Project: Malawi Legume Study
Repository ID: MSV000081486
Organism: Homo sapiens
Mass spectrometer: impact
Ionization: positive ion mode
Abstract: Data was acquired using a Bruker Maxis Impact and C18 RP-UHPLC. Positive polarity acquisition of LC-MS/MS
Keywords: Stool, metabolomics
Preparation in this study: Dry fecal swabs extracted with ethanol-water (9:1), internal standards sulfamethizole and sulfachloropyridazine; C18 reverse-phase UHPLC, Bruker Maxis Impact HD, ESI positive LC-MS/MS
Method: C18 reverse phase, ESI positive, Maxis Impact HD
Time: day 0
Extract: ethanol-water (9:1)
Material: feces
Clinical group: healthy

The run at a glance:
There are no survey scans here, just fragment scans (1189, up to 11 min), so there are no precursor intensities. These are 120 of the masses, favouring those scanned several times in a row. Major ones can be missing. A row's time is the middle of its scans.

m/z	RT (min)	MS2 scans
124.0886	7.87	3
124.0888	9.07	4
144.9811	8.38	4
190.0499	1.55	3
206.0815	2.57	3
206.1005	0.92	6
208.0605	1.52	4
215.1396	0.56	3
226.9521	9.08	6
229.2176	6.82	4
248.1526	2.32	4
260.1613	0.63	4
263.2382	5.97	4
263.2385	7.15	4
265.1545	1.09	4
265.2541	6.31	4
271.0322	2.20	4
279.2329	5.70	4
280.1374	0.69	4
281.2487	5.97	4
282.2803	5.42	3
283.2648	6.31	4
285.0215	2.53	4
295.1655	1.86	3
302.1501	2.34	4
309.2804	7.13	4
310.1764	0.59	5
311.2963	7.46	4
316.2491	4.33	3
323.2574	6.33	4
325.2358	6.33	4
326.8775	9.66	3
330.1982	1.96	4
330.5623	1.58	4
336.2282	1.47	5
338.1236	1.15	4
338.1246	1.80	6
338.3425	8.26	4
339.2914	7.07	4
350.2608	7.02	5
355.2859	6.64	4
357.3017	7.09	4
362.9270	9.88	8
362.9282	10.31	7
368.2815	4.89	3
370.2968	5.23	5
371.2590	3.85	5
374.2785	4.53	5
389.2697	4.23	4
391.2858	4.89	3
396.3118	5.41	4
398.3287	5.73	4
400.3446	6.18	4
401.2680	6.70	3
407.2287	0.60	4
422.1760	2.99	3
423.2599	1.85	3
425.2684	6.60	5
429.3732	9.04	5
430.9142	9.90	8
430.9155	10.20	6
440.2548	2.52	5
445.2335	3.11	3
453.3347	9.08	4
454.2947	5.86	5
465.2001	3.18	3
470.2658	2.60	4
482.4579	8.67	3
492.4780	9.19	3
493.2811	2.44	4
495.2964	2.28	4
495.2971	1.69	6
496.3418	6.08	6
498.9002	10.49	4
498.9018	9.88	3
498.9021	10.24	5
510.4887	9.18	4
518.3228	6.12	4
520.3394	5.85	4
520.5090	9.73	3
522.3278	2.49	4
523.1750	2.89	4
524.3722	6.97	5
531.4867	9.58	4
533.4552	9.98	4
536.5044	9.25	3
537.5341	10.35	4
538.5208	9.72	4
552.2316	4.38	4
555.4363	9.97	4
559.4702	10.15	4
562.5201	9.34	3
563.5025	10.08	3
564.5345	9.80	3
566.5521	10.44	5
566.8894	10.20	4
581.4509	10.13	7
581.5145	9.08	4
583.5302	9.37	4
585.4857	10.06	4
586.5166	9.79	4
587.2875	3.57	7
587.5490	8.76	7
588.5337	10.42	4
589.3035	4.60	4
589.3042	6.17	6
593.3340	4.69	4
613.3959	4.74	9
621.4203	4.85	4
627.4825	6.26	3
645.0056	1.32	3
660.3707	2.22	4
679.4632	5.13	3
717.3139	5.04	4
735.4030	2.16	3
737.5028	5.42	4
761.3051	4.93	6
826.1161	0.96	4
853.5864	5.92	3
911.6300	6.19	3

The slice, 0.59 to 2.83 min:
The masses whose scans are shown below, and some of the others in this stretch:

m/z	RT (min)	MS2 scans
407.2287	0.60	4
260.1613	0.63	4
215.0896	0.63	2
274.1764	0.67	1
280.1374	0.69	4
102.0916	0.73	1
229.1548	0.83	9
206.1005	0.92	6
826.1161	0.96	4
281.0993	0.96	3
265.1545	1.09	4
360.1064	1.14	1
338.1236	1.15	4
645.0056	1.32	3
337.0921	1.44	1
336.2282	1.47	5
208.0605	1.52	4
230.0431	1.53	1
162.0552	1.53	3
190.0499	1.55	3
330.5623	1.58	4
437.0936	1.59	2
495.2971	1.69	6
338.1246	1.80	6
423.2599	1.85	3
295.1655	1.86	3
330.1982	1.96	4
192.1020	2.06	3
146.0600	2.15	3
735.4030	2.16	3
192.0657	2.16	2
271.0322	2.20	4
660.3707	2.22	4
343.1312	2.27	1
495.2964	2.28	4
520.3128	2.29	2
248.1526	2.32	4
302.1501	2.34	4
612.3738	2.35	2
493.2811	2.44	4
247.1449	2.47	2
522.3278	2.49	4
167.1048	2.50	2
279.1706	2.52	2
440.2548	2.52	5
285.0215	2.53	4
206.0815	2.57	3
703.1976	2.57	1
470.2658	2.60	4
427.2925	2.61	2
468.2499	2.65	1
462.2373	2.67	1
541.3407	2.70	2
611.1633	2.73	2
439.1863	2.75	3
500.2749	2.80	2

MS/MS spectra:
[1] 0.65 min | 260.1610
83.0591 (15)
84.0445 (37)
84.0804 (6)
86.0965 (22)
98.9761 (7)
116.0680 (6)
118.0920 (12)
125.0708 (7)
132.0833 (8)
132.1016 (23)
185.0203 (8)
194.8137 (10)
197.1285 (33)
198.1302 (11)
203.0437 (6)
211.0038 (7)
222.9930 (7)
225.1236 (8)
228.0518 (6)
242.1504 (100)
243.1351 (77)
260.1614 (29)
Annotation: Likely formula C11H21N3O4 ([M+H]+, ion C11H22N3O4+).
Peak assignments: 84.0445 C4H6NO+ (loss of C7H16N2O3) | 84.0804 C5H10N+ (loss of C6H12N2O4) | 86.0965 C5H12N+ (loss of C6H10N2O4) | 125.0708 C6H9N2O+ (loss of C5H13NO3) | 132.1016 C6H14NO2+ (loss of C5H8N2O2) | 197.1285 C10H17N2O2+ (loss of CH5NO2) | 225.1236 C11H17N2O3+ (loss of H2O + NH3) | 242.1504 C11H20N3O3+ (loss of H2O) | 243.1351 C11H19N2O4+ (loss of NH3) | 260.1614 C11H22N3O4+ precursor

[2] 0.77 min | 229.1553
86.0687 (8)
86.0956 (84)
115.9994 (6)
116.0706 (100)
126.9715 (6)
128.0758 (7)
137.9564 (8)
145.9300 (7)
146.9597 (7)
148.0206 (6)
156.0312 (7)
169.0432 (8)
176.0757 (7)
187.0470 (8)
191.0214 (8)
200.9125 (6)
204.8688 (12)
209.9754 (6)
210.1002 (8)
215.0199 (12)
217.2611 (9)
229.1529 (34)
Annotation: Likely formula C11H20N2O3 ([M+H]+, ion C11H21N2O3+).
Structure candidates for C11H20N2O3 [M+H]+, most likely first: H-Ile-Pro-OH, CCC(C)C(N)C(=O)N1CCCC1C(=O)O 11% | Leucylproline, CC(C)CC(N)C(=O)N1CCCC1C(=O)O 7% | other 82%
Peak assignments: 86.0956 C5H12N+ (loss of C6H9NO3) | 116.0706 C5H10NO2+ (loss of C6H11NO) | 229.1529 C11H21N2O3+ precursor

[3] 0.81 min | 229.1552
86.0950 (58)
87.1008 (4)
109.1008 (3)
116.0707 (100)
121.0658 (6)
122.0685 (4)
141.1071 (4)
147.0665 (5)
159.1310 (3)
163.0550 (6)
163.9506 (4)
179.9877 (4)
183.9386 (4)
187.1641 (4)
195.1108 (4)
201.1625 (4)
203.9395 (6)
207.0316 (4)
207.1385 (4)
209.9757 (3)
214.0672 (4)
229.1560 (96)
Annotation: Likely formula C11H20N2O3 ([M+H]+, ion C11H21N2O3+). Class: Carboxylic acids and derivatives.
Structure candidates for C11H20N2O3 [M+H]+, most likely first: H-Ile-Pro-OH, CCC(C)C(N)C(=O)N1CCCC1C(=O)O 20% | Leucylproline, CC(C)CC(N)C(=O)N1CCCC1C(=O)O 8% | other 72%
Peak assignments: 116.0707 C5H10NO2+ (loss of C6H11NO) | 121.0658 C8H9O+ | 229.1560 C11H21N2O3+ precursor

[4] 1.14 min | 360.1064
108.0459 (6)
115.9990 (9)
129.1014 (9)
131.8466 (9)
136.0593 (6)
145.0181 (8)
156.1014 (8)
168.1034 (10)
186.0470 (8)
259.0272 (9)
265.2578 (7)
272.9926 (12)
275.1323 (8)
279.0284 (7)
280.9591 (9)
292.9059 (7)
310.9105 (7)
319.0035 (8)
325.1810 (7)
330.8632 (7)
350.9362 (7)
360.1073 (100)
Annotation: Tentative composition C16H19NNaO7+. Another ion of the same compound would help confirm this.

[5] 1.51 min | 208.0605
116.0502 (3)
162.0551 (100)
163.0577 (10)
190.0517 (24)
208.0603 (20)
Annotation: Likely formula C10H9NO4 ([M+H]+, ion C10H10NO4+).
Structure candidates for C10H9NO4 [M+H]+, most likely first: 2-(6-hydroxy-2-oxo-1,3-dihydroindol-3-yl)acetic acid, O=C(O)CC1C(=O)Nc2cc(O)ccc21 8% | 2-(7-hydroxy-2-oxo-1,3-dihydroindol-3-yl)acetic acid, O=C(O)CC1C(=O)Nc2c(O)cccc21 7% | 2-(5-hydroxy-2-oxo-1,3-dihydroindol-3-yl)acetic acid, O=C(O)CC1C(=O)Nc2ccc(O)cc21 (in silico) 5% | other 80%
Peak assignments: 162.0551 C9H8NO2+ (loss of CH2O2) | 190.0517 C10H8NO3+ (loss of H2O) | 208.0603 C10H10NO4+ precursor

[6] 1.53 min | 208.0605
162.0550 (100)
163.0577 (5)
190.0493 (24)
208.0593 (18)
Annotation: Composition C10H10NO4+; not identified further.
Peak assignments: 162.0550 C9H8NO2+ (loss of CH2O2) | 190.0493 C10H8NO3+ (loss of H2O) | 208.0593 C10H10NO4+ precursor

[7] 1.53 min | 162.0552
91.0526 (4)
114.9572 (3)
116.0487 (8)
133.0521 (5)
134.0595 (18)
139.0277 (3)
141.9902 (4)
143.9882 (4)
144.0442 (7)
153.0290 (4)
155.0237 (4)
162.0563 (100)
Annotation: Composition C9H8NO2+; not identified further. Possibly formed in the source.
Peak assignments: 116.0487 C8H6N+ (loss of CH2O2) | 134.0595 C8H8NO+ (loss of CO) | 144.0442 C9H6NO+ (loss of H2O) | 162.0563 C9H8NO2+ precursor

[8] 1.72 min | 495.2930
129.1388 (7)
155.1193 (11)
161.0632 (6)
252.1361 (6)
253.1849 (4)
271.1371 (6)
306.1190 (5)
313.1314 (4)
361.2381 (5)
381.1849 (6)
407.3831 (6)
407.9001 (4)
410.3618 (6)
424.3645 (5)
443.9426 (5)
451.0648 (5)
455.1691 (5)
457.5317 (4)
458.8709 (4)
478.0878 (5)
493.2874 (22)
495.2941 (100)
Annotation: Small ions: 155.1193 C8H15N2O+, 129.1388 C7H17N2+.

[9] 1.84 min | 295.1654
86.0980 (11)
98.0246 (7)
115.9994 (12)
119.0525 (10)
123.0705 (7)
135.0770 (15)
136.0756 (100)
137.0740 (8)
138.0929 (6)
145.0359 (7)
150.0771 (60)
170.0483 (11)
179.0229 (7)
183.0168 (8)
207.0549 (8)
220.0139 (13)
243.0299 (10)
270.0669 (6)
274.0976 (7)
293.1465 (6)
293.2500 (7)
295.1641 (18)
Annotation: Likely formula C15H22N2O4 ([M+H]+, ion C15H23N2O4+). Class: Carboxylic acids and derivatives.
Peak assignments: 98.0246 C4H4NO2+ (loss of C11H19NO2) | 115.9994 C3H2NO4+ (loss of C12H21N) | 135.0770 C4H11N2O3+ (loss of C11H12O) | 136.0756 C8H10NO+ (loss of C7H13NO3) | 138.0929 C8H12NO+ (loss of C7H11NO3) | 150.0771 C5H12NO4+ (loss of C10H11N) | 295.1641 C15H23N2O4+ precursor

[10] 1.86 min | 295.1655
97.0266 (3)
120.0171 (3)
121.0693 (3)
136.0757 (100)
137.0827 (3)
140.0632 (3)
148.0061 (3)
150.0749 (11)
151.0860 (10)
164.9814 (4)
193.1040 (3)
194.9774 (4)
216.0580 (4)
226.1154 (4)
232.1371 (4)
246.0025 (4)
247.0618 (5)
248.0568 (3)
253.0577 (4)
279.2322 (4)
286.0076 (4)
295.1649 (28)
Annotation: Likely formula C15H22N2O4 ([M+H]+, ion C15H23N2O4+).
Peak assignments: 136.0757 C8H10NO+ (loss of C7H13NO3) | 151.0860 C8H11N2O+ (loss of C7H12O3) | 295.1649 C15H23N2O4+ precursor

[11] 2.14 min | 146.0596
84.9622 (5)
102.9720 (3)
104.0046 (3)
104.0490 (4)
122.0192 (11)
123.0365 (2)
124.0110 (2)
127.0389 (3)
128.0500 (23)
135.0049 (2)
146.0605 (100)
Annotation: Composition C9H8NO+; not identified further. Possibly formed in the source.
Peak assignments: 104.0490 C7H6N+ (loss of C2H2O) | 128.0500 C9H6N+ (loss of H2O) | 146.0605 C9H8NO+ precursor

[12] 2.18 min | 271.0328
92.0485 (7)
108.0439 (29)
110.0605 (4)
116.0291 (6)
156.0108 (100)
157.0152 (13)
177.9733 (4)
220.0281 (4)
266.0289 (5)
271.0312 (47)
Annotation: [M+H]+ of C9H10N4O2S2. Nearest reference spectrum sulfamethizole, Cc1nnc(NS(=O)(=O)c2ccc(N)cc2)s1; the fit is partial, so an isomer is as likely.
Peak assignments: 92.0485 C6H6N+ (loss of C3H5N3O2S2) | 108.0439 C6H6NO+ (loss of C3H5N3OS2) | 156.0108 C6H6NO2S+ (loss of C3H5N3S) | 271.0312 C9H11N4O2S2+ precursor

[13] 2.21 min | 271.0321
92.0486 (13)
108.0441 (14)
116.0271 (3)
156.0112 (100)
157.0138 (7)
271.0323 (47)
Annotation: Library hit: sulfamethizole; C9H10N4O2S2; [M+H]+; Cc1nnc(NS(=O)(=O)c2ccc(N)cc2)s1. Stereochemistry is not determined.
Peak assignments: 92.0486 C6H6N+ from *c1ccc(N)cc1 | 108.0441 C6H6NO+ (loss of C3H5N3OS2) | 116.0271 C3H6N3S+ (loss of C6H5NO2S) | 156.0112 C6H6NO2S+ from *S(=O)(=O)c1ccc(N)cc1 | 271.0323 C9H11N4O2S2+ precursor

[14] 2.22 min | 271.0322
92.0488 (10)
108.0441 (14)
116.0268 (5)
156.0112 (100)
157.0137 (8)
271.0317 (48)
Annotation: Level 2: sulfamethizole | C9H10N4O2S2 | [M+H]+ | Cc1nnc(NS(=O)(=O)c2ccc(N)cc2)s1.
Peak assignments: 92.0488 C6H6N+ from *c1ccc(N)cc1 | 108.0441 C6H6NO+ (loss of C3H5N3OS2) | 116.0268 C3H6N3S+ (loss of C6H5NO2S) | 156.0112 C6H6NO2S+ from *S(=O)(=O)c1ccc(N)cc1 | 271.0317 C9H11N4O2S2+ precursor

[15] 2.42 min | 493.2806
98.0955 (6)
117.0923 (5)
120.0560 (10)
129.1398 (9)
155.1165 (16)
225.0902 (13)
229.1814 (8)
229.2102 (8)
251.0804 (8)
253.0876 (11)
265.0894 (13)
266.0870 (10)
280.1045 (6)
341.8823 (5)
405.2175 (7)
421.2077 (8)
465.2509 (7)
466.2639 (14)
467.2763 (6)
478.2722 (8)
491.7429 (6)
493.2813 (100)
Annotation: Composition C28H37N4O4+; not identified further. A better scan would help confirm this.

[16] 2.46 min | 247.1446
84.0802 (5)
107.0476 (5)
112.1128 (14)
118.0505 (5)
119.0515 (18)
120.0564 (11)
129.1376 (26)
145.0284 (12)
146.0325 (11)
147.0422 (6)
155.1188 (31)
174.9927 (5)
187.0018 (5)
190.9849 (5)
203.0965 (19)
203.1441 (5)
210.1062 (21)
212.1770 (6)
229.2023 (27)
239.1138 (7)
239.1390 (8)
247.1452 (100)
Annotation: Tentative composition C14H19N2O2+. A better scan would help confirm this.

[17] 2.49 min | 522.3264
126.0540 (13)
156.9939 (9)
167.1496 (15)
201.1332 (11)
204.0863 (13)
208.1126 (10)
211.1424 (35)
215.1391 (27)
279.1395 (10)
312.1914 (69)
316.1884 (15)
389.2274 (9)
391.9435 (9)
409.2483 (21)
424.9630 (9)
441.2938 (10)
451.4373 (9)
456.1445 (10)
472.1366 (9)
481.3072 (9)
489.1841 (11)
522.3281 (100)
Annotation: Likely formula C26H43N5O6 ([M+H]+, ion C26H44N5O6+). A better scan would help confirm this.
Structure candidates for C26H43N5O6 [M+H]+, most likely first: CCC(C)C(N)C(=O)N1CCCC1C(=O)N1CCCC1C(=O)N1CCCC1C(=O)NC(C(=O)O)C(C)C (in silico) 6% | CC(C)CC(N)C(=O)N1CCCC1C(=O)N1CCCC1C(=O)N1CCCC1C(=O)NC(C(=O)O)C(C)C (in silico) 5% | other 89%
Peak assignments: 204.0863 C8H14NO5+ | 208.1126 C15H14N+ | 215.1391 C10H19N2O3+ | 279.1395 C19H19O2+ | 312.1914 C15H26N3O4+ | 316.1884 C14H26N3O5+ | 441.2938 C23H41N2O6+ (loss of C3H3N3) | 522.3281 C26H44N5O6+ precursor

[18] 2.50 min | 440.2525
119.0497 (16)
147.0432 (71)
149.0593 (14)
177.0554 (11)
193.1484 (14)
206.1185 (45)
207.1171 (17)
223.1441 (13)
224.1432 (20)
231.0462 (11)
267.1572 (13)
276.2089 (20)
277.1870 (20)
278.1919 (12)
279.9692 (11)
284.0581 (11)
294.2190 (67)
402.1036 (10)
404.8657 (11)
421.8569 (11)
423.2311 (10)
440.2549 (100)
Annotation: Likely formula C25H33N3O4 ([M+H]+, ion C25H34N3O4+). A better scan would help confirm this.
Structure candidates for C25H33N3O4 [M+H]+, most likely first: O=C(C=Cc1ccc(O)cc1)NCCCCNCCCNC(=O)CCc1ccc(O)cc1 (in silico) 10% | O=C(C=Cc1ccc(O)cc1)NCCCNCCCCNC(=O)CCc1ccc(O)cc1 (in silico) 3% | other 87%
Peak assignments: 119.0497 C8H7O+ | 149.0593 C9H9O2+ | 177.0554 C10H9O3+ | 206.1185 C12H16NO2+ | 207.1171 C16H15+ | 223.1441 C12H19N2O2+ | 224.1432 C16H18N+ | 278.1919 C20H24N+ (loss of C5H10N2O4) | 294.2190 C16H28N3O2+ (loss of C9H6O2) | 423.2311 C25H31N2O4+ (loss of NH3) | 440.2549 C25H34N3O4+ precursor

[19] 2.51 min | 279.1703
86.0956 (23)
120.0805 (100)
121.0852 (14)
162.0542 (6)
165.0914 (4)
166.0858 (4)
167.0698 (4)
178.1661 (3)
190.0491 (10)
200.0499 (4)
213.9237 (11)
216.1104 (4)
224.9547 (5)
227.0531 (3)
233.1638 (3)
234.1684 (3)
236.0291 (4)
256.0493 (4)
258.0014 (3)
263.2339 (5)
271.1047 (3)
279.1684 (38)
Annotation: Tentatively H-Phe-Leu-OH, CC(C)CC(NC(=O)C(N)Cc1ccccc1)C(=O)O or a related isomer (C15H22N2O3, [M+H]+).
Peak assignments: 86.0956 C5H12N+ (loss of C10H11NO3) | 120.0805 C8H10N+ (loss of C7H13NO3) | 162.0542 C9H8NO2+ (loss of C6H15NO) | 279.1684 C15H23N2O3+ precursor

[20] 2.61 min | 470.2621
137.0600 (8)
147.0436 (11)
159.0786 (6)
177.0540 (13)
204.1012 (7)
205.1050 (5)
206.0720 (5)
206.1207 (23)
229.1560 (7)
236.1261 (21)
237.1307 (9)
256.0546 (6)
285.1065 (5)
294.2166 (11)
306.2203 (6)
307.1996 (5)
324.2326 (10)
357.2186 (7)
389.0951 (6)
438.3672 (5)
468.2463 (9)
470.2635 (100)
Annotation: Tentative composition C26H36N3O5+. A better scan would help confirm this.
Peak assignments: 137.0600 C8H9O2+ | 147.0436 C9H7O2+ | 177.0540 C10H9O3+ | 204.1012 C12H14NO2+ | 206.0720 C13H8N3+ | 229.1560 C11H21N2O3+ | 236.1261 C8H18N3O5+ | 294.2166 C16H28N3O2+ (loss of C10H8O3) | 324.2326 C22H30NO+ (loss of C4H6N2O4) | 357.2186 C21H29N2O3+ (loss of C5H7NO2) | 470.2635 C26H36N3O5+ precursor

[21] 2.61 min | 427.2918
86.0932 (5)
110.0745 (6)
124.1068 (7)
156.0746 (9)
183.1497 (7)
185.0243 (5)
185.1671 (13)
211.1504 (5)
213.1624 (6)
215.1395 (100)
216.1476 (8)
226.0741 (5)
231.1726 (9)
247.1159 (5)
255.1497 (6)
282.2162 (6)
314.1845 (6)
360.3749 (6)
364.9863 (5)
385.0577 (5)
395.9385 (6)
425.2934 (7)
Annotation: Likely formula C21H38N4O5 ([M+H]+, ion C21H39N4O5+). A better scan would help confirm this.
Structure candidates for C21H38N4O5 [M+H]+, most likely first: CC(C)CC(NC(=O)C(N)C(C)C)C(=O)N1CCCC1C(=O)NC(C(=O)O)C(C)C 16% | CCC(C)C(NC(=O)C(N)C(C)C)C(=O)N1CCCC1C(=O)NC(C(=O)O)C(C)C (in silico) 7% | other 77%
Peak assignments: 183.1497 C10H19N2O+ | 215.1395 C10H19N2O3+ | 231.1726 C11H23N2O3+ (loss of C10H16N2O2) | 282.2162 C15H28N3O2+ (loss of C6H11NO3)

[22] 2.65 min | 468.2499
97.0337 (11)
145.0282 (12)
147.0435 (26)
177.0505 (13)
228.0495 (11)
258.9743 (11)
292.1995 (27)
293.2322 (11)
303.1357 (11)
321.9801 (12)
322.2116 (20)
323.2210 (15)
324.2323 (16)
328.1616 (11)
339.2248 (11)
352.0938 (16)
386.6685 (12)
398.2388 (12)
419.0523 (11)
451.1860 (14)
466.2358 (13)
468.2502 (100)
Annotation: Tentative composition C26H34N3O5+.

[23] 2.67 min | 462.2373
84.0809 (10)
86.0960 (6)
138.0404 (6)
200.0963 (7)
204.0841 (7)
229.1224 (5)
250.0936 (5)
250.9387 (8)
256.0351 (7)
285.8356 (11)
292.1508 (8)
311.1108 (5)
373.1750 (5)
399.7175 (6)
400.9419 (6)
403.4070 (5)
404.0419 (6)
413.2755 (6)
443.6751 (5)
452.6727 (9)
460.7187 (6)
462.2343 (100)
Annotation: Tentative composition C25H33N3NaO4+. Another ion of the same compound would help confirm this.

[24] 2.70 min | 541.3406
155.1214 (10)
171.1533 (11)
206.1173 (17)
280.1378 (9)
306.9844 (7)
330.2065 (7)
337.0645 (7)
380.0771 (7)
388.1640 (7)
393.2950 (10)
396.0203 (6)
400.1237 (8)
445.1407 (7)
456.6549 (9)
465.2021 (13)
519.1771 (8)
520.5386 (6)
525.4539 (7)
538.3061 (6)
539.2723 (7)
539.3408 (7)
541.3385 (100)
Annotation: Tentative composition C30H45N4O5+. A better scan would help confirm this.

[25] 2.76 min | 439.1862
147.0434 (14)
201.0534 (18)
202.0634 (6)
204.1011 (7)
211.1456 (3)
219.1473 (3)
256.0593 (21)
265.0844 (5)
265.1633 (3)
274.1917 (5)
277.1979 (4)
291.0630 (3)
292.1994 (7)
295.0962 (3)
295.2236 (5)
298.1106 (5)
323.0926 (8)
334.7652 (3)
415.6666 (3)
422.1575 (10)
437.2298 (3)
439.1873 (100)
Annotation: Likely formula C24H26N2O6 ([M+H]+, ion C24H27N2O6+). A better scan would help confirm this.
Peak assignments: 147.0434 C9H7O2+ | 201.0534 C12H9O3+ | 204.1011 C12H14NO2+ | 211.1456 C11H19N2O2+ | 256.0593 C14H10NO4+ (loss of C10H17NO2) | 277.1979 C21H25+ (loss of C3H2N2O6) | 291.0630 C13H11N2O6+ (loss of C11H16) | 295.0962 C18H15O4+ (loss of C6H12N2O2) | 323.0926 C19H15O5+ (loss of C5H12N2O) | 422.1575 C24H24NO6+ (loss of NH3) | 439.1873 C24H27N2O6+ precursor

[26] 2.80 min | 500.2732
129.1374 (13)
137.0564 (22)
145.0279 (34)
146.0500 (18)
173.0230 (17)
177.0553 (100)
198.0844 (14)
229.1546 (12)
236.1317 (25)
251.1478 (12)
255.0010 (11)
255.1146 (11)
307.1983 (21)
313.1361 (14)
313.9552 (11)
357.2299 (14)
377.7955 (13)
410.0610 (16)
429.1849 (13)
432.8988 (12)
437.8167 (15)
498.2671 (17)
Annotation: Tentative composition C27H38N3O6+. A better scan would help confirm this.
Peak assignments: 137.0564 C3H9N2O4+ | 145.0279 C9H5O2+ | 177.0553 C10H9O3+ | 229.1546 C11H21N2O3+ | 255.1146 C15H15N2O2+ | 357.2299 C19H33O6+ (loss of C8H5N3)

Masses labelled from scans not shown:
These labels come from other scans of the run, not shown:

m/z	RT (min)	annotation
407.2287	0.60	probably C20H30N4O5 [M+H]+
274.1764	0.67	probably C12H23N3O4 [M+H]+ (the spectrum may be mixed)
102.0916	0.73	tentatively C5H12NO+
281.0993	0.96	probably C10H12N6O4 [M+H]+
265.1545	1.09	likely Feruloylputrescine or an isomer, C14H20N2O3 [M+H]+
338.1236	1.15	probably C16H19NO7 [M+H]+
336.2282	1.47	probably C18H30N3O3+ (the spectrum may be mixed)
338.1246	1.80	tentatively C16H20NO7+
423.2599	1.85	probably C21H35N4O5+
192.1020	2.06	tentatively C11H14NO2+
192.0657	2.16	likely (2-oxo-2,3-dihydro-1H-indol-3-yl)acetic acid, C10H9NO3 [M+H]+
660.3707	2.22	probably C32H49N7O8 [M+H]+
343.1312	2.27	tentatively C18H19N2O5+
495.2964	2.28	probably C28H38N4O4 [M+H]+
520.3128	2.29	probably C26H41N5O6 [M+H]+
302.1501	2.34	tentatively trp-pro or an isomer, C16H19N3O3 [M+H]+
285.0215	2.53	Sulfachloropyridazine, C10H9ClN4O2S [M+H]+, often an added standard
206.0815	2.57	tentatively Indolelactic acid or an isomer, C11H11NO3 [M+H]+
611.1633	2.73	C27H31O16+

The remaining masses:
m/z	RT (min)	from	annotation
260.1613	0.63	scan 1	probably C11H21N3O4 [M+H]+
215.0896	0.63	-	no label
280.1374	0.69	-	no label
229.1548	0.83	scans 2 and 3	probably C11H20N2O3 [M+H]+
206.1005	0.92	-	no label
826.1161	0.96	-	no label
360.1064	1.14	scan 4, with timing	probably [M+Na]+ of the molecule that gives 338.1236 (C16H19NO7)
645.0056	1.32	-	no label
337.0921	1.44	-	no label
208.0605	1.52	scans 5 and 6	probably C10H9NO4 [M+H]+
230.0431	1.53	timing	probably [M+Na]+ of the molecule that gives 208.0605 (C10H9NO4)
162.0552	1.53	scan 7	C9H8NO2+
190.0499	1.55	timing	probably [M+H-H2O]+ of the molecule that gives 208.0605 (C10H9NO4)
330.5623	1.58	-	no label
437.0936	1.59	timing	probably [2M+Na]+ of the molecule that gives 208.0605 (C10H9NO4)
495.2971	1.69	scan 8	no label
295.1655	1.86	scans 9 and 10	probably C15H22N2O4 [M+H]+
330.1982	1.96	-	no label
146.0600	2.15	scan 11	C9H8NO+
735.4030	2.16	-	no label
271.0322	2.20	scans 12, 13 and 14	putatively sulfamethizole, C9H10N4O2S2 [M+H]+, often an added standard
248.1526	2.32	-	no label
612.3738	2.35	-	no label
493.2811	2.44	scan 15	probably C28H37N4O4+
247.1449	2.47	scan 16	tentatively C14H19N2O2+
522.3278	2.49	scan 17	probably C26H43N5O6 [M+H]+
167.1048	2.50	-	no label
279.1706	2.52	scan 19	tentatively H-Phe-Leu-OH or an isomer, C15H22N2O3 [M+H]+
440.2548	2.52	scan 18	probably C25H33N3O4 [M+H]+
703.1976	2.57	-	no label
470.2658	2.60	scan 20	tentatively C26H36N3O5+
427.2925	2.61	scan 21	probably C21H38N4O5 [M+H]+
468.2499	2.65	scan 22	tentatively C26H34N3O5+
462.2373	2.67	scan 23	tentatively C25H33N3NaO4+
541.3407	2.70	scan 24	tentatively C30H45N4O5+
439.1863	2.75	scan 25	probably C24H26N2O6 [M+H]+
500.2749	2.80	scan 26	tentatively C27H38N3O6+

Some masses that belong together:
- At 1.15 min, 2 masses probably come from one molecule, C16H19NO7: 338.1236 [M+H]+ and 360.1064 [M+Na]+.
- At 1.52 min, 4 masses probably come from one molecule, C10H9NO4: 208.0605 [M+H]+, 230.0431 [M+Na]+, 190.0499 [M+H-H2O]+ and 437.0936 [2M+Na]+.